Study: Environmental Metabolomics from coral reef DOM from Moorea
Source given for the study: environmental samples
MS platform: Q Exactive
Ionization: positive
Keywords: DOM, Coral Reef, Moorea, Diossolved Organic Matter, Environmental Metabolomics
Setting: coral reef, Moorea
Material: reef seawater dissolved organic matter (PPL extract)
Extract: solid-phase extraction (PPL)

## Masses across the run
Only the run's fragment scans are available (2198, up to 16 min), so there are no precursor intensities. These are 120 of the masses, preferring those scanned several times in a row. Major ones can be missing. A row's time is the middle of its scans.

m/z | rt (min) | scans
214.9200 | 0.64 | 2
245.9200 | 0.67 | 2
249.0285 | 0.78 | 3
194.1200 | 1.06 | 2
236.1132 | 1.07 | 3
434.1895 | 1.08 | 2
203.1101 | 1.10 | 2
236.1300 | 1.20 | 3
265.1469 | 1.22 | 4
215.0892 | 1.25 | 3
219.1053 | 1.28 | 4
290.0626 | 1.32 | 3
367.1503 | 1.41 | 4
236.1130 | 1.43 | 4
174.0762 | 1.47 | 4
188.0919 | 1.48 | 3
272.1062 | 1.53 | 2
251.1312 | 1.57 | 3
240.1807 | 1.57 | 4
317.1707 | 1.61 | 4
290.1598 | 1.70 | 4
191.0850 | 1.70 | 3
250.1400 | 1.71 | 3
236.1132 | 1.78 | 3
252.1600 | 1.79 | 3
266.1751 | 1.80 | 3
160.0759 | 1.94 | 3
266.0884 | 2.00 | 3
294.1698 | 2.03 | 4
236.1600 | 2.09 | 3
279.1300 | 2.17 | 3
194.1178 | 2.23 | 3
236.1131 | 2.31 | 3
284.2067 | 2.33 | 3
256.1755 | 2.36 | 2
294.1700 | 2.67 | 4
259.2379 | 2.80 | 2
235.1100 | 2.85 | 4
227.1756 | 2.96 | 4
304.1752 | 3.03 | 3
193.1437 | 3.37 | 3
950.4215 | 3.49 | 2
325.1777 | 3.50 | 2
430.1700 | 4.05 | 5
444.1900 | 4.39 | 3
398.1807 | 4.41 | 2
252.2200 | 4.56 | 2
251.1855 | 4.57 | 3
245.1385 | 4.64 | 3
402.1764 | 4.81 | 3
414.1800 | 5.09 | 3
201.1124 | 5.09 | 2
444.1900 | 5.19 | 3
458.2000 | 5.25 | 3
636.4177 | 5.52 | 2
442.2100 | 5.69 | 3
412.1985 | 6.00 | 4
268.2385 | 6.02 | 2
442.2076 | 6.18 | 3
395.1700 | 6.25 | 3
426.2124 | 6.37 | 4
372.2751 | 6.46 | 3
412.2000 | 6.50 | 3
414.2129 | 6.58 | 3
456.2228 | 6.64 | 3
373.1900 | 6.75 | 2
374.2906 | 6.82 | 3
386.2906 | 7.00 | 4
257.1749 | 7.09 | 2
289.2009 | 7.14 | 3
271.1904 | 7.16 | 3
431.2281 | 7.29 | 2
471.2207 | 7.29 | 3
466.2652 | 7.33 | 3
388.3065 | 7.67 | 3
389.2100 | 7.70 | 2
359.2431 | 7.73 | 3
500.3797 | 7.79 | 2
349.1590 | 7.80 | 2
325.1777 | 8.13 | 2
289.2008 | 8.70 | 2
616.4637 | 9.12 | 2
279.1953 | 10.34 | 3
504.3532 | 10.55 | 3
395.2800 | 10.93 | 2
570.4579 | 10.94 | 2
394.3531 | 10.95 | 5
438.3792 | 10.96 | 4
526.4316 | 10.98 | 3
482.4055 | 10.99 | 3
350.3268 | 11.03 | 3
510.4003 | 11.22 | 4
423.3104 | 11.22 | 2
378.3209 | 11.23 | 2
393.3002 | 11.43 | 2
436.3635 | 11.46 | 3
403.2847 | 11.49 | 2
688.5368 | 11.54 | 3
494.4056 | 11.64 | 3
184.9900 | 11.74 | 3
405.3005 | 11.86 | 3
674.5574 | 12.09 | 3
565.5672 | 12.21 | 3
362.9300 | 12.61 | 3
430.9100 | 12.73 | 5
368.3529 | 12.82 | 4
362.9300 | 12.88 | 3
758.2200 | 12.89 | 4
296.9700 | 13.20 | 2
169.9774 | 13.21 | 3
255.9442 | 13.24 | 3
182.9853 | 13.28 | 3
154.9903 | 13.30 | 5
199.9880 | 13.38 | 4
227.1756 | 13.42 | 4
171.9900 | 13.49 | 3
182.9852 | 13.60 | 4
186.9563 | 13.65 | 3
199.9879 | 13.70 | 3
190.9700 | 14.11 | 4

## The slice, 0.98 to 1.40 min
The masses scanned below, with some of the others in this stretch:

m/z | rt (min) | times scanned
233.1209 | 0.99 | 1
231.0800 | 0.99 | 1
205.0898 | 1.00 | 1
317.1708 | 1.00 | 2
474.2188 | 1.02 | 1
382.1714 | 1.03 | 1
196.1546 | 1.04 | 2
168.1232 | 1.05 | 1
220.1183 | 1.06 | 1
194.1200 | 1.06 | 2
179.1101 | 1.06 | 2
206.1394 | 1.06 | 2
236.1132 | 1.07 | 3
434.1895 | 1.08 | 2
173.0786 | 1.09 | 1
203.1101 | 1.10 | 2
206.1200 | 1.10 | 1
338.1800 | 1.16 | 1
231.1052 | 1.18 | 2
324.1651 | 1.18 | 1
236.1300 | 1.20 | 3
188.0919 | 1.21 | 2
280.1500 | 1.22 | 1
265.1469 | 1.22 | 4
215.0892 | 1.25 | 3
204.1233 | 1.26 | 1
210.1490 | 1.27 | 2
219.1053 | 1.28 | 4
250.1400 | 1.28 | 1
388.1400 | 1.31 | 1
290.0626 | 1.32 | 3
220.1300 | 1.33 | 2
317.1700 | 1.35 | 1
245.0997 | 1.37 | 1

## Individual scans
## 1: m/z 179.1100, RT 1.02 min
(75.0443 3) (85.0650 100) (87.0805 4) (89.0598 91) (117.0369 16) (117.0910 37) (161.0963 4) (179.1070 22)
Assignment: C8H19O2S+ fits the precursor's mass; [M+H]+ of C8H18O2S. Structure not assigned.
Fragment ions:
- 117.0910 = C6H13O2+ (C2H6S lost)
- 117.0369 = C5H9OS+
- 87.0805 = C5H11O+ (C3H8OS lost)
- 85.0650 = C5H9O+

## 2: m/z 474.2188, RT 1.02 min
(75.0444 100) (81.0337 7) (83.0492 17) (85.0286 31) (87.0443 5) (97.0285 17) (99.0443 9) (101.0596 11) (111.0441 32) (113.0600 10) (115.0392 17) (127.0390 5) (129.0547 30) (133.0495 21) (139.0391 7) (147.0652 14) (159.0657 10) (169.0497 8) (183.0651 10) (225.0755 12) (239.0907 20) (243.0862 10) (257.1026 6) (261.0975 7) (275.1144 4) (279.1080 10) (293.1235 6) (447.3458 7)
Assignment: C18H36NO13+; most likely C18H32O13 as [M+NH4]+. No structure assigned. (p = 0.96).
Fragment ions:
- 293.1235 = C12H21O8+
- 279.1080 = C11H19O8+
- 257.1026 = C12H17O6+
- 243.0862 = C11H15O6+
- 239.0907 = C12H15O5+
- 225.0755 = C11H13O5+
- 183.0651 = C9H11O4+
- 169.0497 = C8H9O4+
- 159.0657 = C7H11O4+
- 147.0652 = C6H11O4+
- 139.0391 = C7H7O3+
- 133.0495 = C5H9O4+
- 129.0547 = C6H9O3+
- 127.0390 = C6H7O3+
- 115.0392 = C5H7O3+
- 113.0600 = C6H9O2+
- 111.0441 = C6H7O2+
- 101.0596 = C5H9O2+
- 99.0443 = C5H7O2+
- 97.0285 = C5H5O2+
- 87.0443 = C4H7O2+
- 85.0286 = C4H5O2+
- 83.0492 = C5H7O+
- 81.0337 = C5H5O+
- 75.0444 = C3H7O2+

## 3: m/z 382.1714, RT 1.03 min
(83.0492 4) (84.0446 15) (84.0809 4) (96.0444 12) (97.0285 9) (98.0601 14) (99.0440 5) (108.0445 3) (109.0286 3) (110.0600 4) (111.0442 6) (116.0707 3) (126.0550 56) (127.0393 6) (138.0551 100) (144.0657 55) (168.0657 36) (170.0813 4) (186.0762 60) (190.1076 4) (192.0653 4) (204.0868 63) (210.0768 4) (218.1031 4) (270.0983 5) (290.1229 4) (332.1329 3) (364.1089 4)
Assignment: C15H28NO10+; most likely C15H27NO10 as [M+H]+. No structure assigned. (p = 0.99). Class: Organooxygen compounds.
Fragment ions:
- 290.1229 = C12H20NO7+ (C3H8O3 lost)
- 270.0983 = C12H16NO6+
- 204.0868 = C8H14NO5+
- 192.0653 = C10H10NO3+
- 190.1076 = C8H16NO4+
- 186.0762 = C8H12NO4+
- 170.0813 = C8H12NO3+
- 168.0657 = C8H10NO3+
- 144.0657 = C6H10NO3+
- 138.0551 = C7H8NO2+
- 127.0393 = C6H7O3+
- 126.0550 = C6H8NO2+
- 111.0442 = C6H7O2+
- 110.0600 = C6H8NO+
- 99.0440 = C5H7O2+
- 98.0601 = C5H8NO+
- 97.0285 = C5H5O2+
- 96.0444 = C5H6NO+
- 84.0446 = C4H6NO+
- 83.0492 = C5H7O+

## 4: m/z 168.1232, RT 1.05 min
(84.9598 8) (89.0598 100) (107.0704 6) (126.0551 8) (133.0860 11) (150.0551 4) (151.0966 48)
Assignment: [M+NH4]+ of C6H14O4, probably Triethylene glycol, OCCOCCOCCO. (p = 0.80). Class: Organooxygen compounds.
Fragment ions:
- 151.0966 = C6H15O4+ (NH3 lost)
- 133.0860 = C6H13O3+ (H2O + NH3 lost)
- 107.0704 = C4H11O3+ (*OCCOCCO)
- 89.0598 = C4H9O2+ (*CCOCCO)
Possible structures for C6H14O4 [M+NH4]+ (probability):
- Triethylene glycol, OCCOCCOCCO, p=0.80
- something else, p=0.20

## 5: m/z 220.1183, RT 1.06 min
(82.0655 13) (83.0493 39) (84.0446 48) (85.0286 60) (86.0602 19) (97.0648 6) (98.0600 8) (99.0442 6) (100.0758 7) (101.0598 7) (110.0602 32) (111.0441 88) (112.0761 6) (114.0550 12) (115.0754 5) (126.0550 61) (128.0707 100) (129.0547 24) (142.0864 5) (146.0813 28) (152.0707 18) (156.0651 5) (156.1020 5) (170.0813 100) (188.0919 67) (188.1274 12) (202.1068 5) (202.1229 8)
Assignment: C9H18NO5+; most likely C9H17NO5 as [M+H]+. No structure assigned. (p = 0.99). Class: Organooxygen compounds.
Fragment ions:
- 202.1068 = C9H16NO4+ (H2O lost)
- 188.0919 = C8H14NO4+ (CH4O lost)
- 170.0813 = C8H12NO3+
- 156.1020 = C8H14NO2+ (CH2O2 + H2O lost)
- 156.0651 = C7H10NO3+
- 152.0707 = C8H10NO2+
- 146.0813 = C6H12NO3+ (C3H6O2 lost)
- 142.0864 = C7H12NO2+ (C2H6O3 lost)
- 129.0547 = C6H9O3+ (C3H9NO2 lost)
- 128.0707 = C6H10NO2+ (C3H8O3 lost)
- 126.0550 = C6H8NO2+
- 115.0754 = C6H11O2+
- 114.0550 = C5H8NO2+
- 112.0761 = C6H10NO+
- 111.0441 = C6H7O2+
- 110.0602 = C6H8NO+
- 101.0598 = C5H9O2+
- 100.0758 = C5H10NO+
- 99.0442 = C5H7O2+
- 98.0600 = C5H8NO+
- 97.0648 = C6H9O+
- 86.0602 = C4H8NO+
- 85.0286 = C4H5O2+
- 84.0446 = C4H6NO+
- 83.0493 = C5H7O+
- 82.0655 = C5H8N+

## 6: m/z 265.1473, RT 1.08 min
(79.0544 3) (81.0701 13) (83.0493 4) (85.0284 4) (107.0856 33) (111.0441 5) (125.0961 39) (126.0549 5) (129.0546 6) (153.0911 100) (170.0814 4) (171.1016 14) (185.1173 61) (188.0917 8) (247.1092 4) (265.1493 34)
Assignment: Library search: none. Tentative formulas, best first: C12H25O4S+ 0.60. The first would be C12H24O4S as [M+H]+. If C12H25O4S+: peaks explained: 185.1173 C10H17O3+, 171.1016 C9H15O3+, 153.0911 C9H13O2+, 129.0546 C6H9O3+, 125.0961 C8H13O+, 111.0441 C6H7O2+, 107.0856 C8H11+, 85.0284 C4H5O2+, 83.0493 C5H7O+, 81.0701 C6H9+.

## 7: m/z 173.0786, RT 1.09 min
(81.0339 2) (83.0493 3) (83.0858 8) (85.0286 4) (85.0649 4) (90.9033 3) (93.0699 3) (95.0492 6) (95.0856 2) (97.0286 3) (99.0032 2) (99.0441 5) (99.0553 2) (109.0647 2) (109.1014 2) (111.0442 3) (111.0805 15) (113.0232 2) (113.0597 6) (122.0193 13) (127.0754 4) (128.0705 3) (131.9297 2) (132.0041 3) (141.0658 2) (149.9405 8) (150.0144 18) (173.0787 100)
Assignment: Elutes with scan 4, and the two masses fit one molecule, C6H14O4, as [M+NH4]+ there and [M+Na]+ here. The ion is then C6H14NaO4+.

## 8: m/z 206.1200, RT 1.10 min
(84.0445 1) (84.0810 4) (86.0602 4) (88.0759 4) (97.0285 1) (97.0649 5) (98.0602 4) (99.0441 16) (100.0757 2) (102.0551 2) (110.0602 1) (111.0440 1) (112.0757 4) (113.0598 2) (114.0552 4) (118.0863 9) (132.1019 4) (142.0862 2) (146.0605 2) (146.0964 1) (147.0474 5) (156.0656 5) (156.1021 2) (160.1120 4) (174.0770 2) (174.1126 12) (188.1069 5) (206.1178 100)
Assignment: C12H16NO2+; most likely C12H15NO2 as [M+H]+. No structure assigned. (p = 0.78).
Fragment ions:
- 206.1178 = C12H16NO2+ precursor
- 188.1069 = C12H14NO+ (H2O lost)
- 160.1120 = C11H14N+ (CH2O2 lost)
- 156.1021 = C8H14NO2+ (C4H2 lost)
- 146.0964 = C10H12N+ (C2H4O2 lost)
- 146.0605 = C9H8NO+ (C3H8O lost)
- 142.0862 = C7H12NO2+ (C5H4 lost)
- 118.0863 = C5H12NO2+ (C7H4 lost)
- 114.0552 = C5H8NO2+ (C7H8 lost)
- 113.0598 = C6H9O2+ (C6H7N lost)
- 112.0757 = C6H10NO+ (C6H6O lost)
- 111.0440 = C6H7O2+ (C6H9N lost)
- 110.0602 = C6H8NO+ (C6H8O lost)
- 102.0551 = C4H8NO2+
- 100.0757 = C5H10NO+
- 99.0441 = C5H7O2+
- 98.0602 = C5H8NO+
- 97.0649 = C6H9O+
- 97.0285 = C5H5O2+
- 88.0759 = C4H10NO+
- 86.0602 = C4H8NO+
- 84.0810 = C5H10N+
- 84.0445 = C4H6NO+

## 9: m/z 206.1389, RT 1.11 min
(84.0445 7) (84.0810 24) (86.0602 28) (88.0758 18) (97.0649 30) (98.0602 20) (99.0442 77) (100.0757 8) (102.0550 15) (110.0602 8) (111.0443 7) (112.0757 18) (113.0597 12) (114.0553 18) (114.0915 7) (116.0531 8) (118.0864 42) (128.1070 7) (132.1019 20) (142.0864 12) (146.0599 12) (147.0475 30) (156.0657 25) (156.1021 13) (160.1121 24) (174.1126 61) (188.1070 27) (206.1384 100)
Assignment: C9H20NO4+; most likely C9H19NO4 as [M+H]+. No structure assigned. (p = 0.86).
Fragment ions:
- 206.1384 = C9H20NO4+ precursor
- 174.1126 = C8H16NO3+ (CH4O lost)
- 156.1021 = C8H14NO2+
- 142.0864 = C7H12NO2+
- 132.1019 = C6H14NO2+ (C3H6O2 lost)
- 128.1070 = C7H14NO+ (C2H6O3 lost)
- 118.0864 = C5H12NO2+ (C4H8O2 lost)
- 114.0915 = C6H12NO+ (C3H8O3 lost)
- 113.0597 = C6H9O2+
- 112.0757 = C6H10NO+
- 111.0443 = C6H7O2+
- 110.0602 = C6H8NO+
- 102.0550 = C4H8NO2+
- 100.0757 = C5H10NO+
- 99.0442 = C5H7O2+
- 98.0602 = C5H8NO+
- 97.0649 = C6H9O+
- 88.0758 = C4H10NO+
- 86.0602 = C4H8NO+
- 84.0810 = C5H10N+
- 84.0445 = C4H6NO+

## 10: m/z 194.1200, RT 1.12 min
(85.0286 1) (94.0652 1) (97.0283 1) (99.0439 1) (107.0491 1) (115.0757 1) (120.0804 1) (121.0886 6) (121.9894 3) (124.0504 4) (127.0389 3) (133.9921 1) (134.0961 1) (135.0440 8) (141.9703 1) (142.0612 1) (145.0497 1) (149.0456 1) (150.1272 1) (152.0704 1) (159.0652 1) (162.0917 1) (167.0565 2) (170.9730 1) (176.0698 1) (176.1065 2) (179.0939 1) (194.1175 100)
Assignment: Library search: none. No confident formula.

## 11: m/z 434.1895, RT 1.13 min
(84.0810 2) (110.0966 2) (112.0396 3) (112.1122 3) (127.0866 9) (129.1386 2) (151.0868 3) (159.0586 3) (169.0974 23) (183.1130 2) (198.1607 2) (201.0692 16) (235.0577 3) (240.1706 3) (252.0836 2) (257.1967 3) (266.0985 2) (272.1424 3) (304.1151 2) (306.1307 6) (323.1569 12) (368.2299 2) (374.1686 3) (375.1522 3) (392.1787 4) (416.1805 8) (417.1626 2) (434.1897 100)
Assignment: C17H32N5O4S2+; most likely C17H31N5O4S2 as [M+H]+. No structure assigned. (p = 0.86). Class: Carboxylic acids and derivatives.
Fragment ions:
- 434.1897 = C17H32N5O4S2+ precursor
- 417.1626 = C17H29N4O4S2+ (NH3 lost)
- 392.1787 = C15H30N5O3S2+ (C2H2O lost)
- 375.1522 = C15H27N4O3S2+ (C2H5NO lost)
- 374.1686 = C15H28N5O2S2+ (C2H4O2 lost)
- 368.2299 = C17H30N5O4+ (H2S2 lost)
- 323.1569 = C12H27N4O2S2+
- 306.1307 = C12H24N3O2S2+
- 304.1151 = C12H22N3O2S2+
- 272.1424 = C12H22N3O2S+
- 266.0985 = C9H20N3O2S2+
- 257.1967 = C12H25N4O2+
- 240.1706 = C12H22N3O2+
- 198.1607 = C10H20N3O+
- 183.1130 = C9H15N2O2+
- 169.0974 = C8H13N2O2+
- 159.0586 = C6H11N2OS+
- 151.0868 = C8H11N2O+
- 129.1386 = C7H17N2+
- 127.0866 = C6H11N2O+
- 112.1122 = C7H14N+
- 112.0396 = C5H6NO2+
- 110.0966 = C7H12N+
- 84.0810 = C5H10N+

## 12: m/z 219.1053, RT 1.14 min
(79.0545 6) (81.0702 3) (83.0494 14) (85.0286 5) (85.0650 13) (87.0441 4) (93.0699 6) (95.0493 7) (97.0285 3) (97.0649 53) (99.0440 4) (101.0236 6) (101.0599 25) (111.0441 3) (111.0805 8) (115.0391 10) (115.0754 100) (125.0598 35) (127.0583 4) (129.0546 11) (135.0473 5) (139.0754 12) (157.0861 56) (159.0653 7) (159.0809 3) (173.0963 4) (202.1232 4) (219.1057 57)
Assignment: Best ion formula, uncertain: C10H19O3S+. A better scan would help confirm this. (p = 0.82).
Fragment ions:
- 219.1057 = C10H19O3S+ precursor
- 157.0861 = C8H13O3+ (C2H6S lost)
- 139.0754 = C8H11O2+
- 135.0473 = C5H11O2S+ (C5H8O lost)
- 129.0546 = C6H9O3+ (C4H10S lost)
- 125.0598 = C7H9O2+
- 115.0754 = C6H11O2+
- 115.0391 = C5H7O3+
- 111.0805 = C7H11O+
- 101.0599 = C5H9O2+
- 101.0236 = C4H5O3+
- 97.0649 = C6H9O+
- 95.0493 = C6H7O+
- 93.0699 = C7H9+
- 87.0441 = C4H7O2+
- 85.0650 = C5H9O+
- 85.0286 = C4H5O2+
- 83.0494 = C5H7O+
- 79.0545 = C6H7+

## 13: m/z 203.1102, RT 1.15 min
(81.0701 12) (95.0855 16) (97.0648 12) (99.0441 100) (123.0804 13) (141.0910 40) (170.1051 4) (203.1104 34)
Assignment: Best ion formula, uncertain: C10H19O2S+. (p = 0.82).
Fragment ions:
- 203.1104 = C10H19O2S+ precursor
- 141.0910 = C8H13O2+ (C2H6S lost)
- 123.0804 = C8H11O+
- 99.0441 = C5H7O2+
- 97.0648 = C6H9O+
- 95.0855 = C7H11+
- 81.0701 = C6H9+

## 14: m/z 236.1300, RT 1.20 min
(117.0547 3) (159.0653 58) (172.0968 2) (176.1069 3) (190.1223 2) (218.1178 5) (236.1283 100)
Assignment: Best ion formula, uncertain: C13H18NO3+.

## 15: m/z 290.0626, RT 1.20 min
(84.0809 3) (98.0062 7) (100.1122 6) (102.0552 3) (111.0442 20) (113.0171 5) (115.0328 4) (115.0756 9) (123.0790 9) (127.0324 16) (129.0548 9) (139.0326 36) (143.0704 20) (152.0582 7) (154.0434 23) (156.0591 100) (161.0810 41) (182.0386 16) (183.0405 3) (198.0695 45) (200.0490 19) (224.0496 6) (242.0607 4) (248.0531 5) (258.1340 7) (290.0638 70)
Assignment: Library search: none. No confident formula. Fragments with one fitting formula: 143.0704 C7H11O3+, 129.0548 C6H9O3+, 115.0756 C6H11O2+, 111.0442 C6H7O2+.

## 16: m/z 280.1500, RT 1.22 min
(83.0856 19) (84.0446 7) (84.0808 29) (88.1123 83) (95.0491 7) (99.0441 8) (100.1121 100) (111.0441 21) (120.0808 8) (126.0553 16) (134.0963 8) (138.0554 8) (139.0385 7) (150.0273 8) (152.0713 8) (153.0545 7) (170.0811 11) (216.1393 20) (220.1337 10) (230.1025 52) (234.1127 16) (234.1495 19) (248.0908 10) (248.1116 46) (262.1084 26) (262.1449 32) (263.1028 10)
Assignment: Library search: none. No confident formula. Fragments with one fitting formula: 170.0811 C8H12NO3+, 100.1121 C6H14N+, 99.0441 C5H7O2+, 95.0491 C6H7O+, 88.1123 C5H14N+, 84.0808 C5H10N+, 84.0446 C4H6NO+.

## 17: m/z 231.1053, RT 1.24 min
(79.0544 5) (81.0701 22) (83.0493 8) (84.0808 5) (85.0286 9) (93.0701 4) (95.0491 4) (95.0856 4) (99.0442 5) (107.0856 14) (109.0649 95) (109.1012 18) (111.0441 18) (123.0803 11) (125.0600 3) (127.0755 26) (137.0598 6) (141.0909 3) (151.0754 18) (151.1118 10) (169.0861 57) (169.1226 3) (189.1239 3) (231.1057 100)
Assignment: Formula only (level 4): ion C11H19O3S+; adduct uncertain.
Fragment ions:
- 231.1057 = C11H19O3S+ precursor
- 169.0861 = C9H13O3+ (C2H6S lost)
- 151.1118 = C10H15O+ (CH4O2S lost)
- 151.0754 = C9H11O2+
- 137.0598 = C8H9O2+
- 127.0755 = C7H11O2+
- 123.0803 = C8H11O+
- 111.0441 = C6H7O2+
- 109.1012 = C8H13+
- 109.0649 = C7H9O+
- 107.0856 = C8H11+
- 99.0442 = C5H7O2+
- 95.0491 = C6H7O+
- 93.0701 = C7H9+
- 85.0286 = C4H5O2+
- 83.0493 = C5H7O+
- 81.0701 = C6H9+
- 79.0544 = C6H7+

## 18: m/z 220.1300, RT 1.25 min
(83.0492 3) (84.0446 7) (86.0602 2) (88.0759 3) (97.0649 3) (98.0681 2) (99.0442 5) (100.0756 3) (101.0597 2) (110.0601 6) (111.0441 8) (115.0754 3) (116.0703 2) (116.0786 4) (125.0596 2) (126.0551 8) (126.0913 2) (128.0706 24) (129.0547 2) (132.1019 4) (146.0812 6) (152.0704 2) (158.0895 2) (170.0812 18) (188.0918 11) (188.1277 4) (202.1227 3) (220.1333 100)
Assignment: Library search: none. Tentative formulas, best first: C8H18N3O4+ 0.63. The first would be C8H17N3O4 as [M+H]+. If C8H18N3O4+: fragment formulas: 146.0812 C6H12NO3+, 132.1019 C6H14NO2+, 129.0547 C6H9O3+, 128.0706 C6H10NO2+, 126.0913 C7H12NO+, 126.0551 C6H8NO2+, 125.0596 C7H9O2+, 116.0703 C5H10NO2+, 115.0754 C6H11O2+, 111.0441 C6H7O2+, 110.0601 C6H8NO+, 101.0597 C5H9O2+, 100.0756 C5H10NO+, 99.0442 C5H7O2+, 97.0649 C6H9O+, 88.0759 C4H10NO+, 86.0602 C4H8NO+, 84.0446 C4H6NO+, 83.0492 C5H7O+.

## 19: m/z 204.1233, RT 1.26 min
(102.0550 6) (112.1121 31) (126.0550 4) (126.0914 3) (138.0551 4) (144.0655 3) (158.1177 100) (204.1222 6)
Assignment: The ion is C9H18NO4+. (p = 1.00). Class: Carboxylic acids and derivatives.
Fragment ions:
- 204.1222 = C9H18NO4+ precursor
- 158.1177 = C8H16NO2+ (CH2O2 lost)
- 126.0550 = C6H8NO2+
- 112.1121 = C7H14N+ (C2H4O4 lost)
- 102.0550 = C4H8NO2+

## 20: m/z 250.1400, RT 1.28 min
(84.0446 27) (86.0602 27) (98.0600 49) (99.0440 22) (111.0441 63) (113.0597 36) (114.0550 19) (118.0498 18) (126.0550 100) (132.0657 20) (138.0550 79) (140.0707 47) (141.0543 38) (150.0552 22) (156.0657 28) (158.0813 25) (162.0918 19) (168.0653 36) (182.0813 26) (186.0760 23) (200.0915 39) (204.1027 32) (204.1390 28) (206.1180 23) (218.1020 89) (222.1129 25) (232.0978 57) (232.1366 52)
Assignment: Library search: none. No confident formula. Fragments with one fitting formula: 158.0813 C7H12NO3+, 156.0657 C7H10NO3+, 141.0543 C7H9O3+, 140.0707 C7H10NO2+, 132.0657 C5H10NO3+, 126.0550 C6H8NO2+, 118.0498 C4H8NO3+, 114.0550 C5H8NO2+, 113.0597 C6H9O2+, 111.0441 C6H7O2+, 99.0440 C5H7O2+, 98.0600 C5H8NO+, 86.0602 C4H8NO+, 84.0446 C4H6NO+.

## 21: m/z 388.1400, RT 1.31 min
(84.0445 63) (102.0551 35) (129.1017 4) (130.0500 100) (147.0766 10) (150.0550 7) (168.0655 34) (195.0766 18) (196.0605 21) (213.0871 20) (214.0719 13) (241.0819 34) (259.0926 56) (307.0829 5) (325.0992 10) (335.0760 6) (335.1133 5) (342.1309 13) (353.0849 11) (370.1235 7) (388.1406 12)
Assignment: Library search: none. No confident formula. Fragments with one fitting formula: 168.0655 C8H10NO3+, 147.0766 C5H11N2O3+, 130.0500 C5H8NO3+, 102.0551 C4H8NO2+, 84.0445 C4H6NO+.

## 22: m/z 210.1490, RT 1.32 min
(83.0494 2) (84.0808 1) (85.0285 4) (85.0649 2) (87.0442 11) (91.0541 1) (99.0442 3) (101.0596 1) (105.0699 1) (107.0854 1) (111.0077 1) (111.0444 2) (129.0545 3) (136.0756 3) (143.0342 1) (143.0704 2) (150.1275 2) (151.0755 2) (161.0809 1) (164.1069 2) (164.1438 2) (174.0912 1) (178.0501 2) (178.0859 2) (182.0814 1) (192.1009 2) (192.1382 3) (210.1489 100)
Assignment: The ion is C12H20NO2+. (p = 1.00).
Fragment ions:
- 210.1489 = C12H20NO2+ precursor
- 192.1382 = C12H18NO+ (H2O lost)
- 164.1438 = C11H18N+ (CH2O2 lost)
- 164.1069 = C10H14NO+ (C2H6O lost)
- 151.0755 = C9H11O2+ (C3H9N lost)
- 150.1275 = C10H16N+ (C2H4O2 lost)
- 136.0756 = C8H10NO+ (C4H10O lost)
- 111.0444 = C6H7O2+ (C6H13N lost)
- 107.0854 = C8H11+
- 105.0699 = C8H9+
- 101.0596 = C5H9O2+
- 99.0442 = C5H7O2+
- 91.0541 = C7H7+
- 87.0442 = C4H7O2+
- 85.0649 = C5H9O+
- 85.0285 = C4H5O2+
- 84.0808 = C5H10N+
- 83.0494 = C5H7O+

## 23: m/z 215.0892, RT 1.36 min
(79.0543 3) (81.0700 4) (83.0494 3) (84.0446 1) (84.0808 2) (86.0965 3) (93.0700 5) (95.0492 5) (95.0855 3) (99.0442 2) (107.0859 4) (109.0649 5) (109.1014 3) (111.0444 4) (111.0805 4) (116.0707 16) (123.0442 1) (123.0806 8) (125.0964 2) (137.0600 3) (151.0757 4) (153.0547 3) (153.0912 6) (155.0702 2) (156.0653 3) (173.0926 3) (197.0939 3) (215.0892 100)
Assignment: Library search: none. No confident formula. Fragments with one fitting formula: 173.0926 C7H13N2O3+, 156.0653 C7H10NO3+, 84.0808 C5H10N+, 84.0446 C4H6NO+, 79.0543 C6H7+.

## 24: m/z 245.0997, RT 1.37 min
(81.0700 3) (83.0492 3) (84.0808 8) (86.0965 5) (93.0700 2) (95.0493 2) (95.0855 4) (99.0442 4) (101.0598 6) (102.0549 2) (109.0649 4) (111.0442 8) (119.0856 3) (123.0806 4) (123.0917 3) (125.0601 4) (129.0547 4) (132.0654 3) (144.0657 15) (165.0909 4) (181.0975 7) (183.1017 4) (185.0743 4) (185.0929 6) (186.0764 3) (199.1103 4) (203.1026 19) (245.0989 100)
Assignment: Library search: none. No confident formula. Fragments with one fitting formula: 123.0917 C7H11N2+, 119.0856 C9H11+, 109.0649 C7H9O+, 102.0549 C4H8NO2+, 101.0598 C5H9O2+, 95.0855 C7H11+, 95.0493 C6H7O+, 93.0700 C7H9+, 86.0965 C5H12N+, 84.0808 C5H10N+, 83.0492 C5H7O+, 81.0700 C6H9+.

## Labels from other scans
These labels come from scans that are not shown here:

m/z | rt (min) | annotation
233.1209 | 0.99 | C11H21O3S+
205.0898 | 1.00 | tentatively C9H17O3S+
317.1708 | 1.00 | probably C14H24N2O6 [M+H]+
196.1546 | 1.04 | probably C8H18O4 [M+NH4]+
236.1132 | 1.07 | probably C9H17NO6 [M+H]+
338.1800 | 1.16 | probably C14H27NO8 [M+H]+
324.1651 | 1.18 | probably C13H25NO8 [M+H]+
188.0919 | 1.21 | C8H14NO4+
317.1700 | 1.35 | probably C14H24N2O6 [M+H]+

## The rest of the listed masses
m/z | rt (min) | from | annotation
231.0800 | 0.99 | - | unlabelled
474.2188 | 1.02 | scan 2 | probably C18H32O13 [M+NH4]+
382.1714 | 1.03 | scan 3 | probably C15H27NO10 [M+H]+
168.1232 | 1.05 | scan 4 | likely Triethylene glycol, C6H14O4 [M+NH4]+, usually a lab contaminant
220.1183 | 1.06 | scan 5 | probably C9H17NO5 [M+H]+
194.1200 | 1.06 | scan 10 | unlabelled
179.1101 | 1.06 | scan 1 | probably C8H18O2S [M+H]+
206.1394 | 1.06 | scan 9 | probably C9H19NO4 [M+H]+
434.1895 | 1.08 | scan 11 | probably C17H31N5O4S2 [M+H]+
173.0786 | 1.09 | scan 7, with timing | probably [M+Na]+ of the molecule that gives 168.1232 (likely Triethylene glycol), usually a lab contaminant
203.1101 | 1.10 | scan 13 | tentatively C10H19O2S+
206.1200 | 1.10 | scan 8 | probably C12H15NO2 [M+H]+
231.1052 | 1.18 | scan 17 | C11H19O3S+
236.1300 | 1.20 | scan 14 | tentatively C13H18NO3+
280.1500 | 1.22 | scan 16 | unlabelled
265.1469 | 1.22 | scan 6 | unlabelled
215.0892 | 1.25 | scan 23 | unlabelled
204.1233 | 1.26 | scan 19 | C9H18NO4+
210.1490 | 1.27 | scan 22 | C12H20NO2+
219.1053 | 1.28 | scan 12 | tentatively C10H19O3S+
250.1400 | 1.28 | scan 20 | unlabelled
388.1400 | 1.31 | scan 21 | unlabelled
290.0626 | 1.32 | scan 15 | unlabelled
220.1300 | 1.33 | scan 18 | unlabelled
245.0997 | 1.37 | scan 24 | unlabelled

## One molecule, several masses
- At 1.05 min, 2 masses probably come from one molecule, likely Triethylene glycol (C6H14O4), usually a lab contaminant: 168.1232 [M+NH4]+ and 173.0786 [M+Na]+.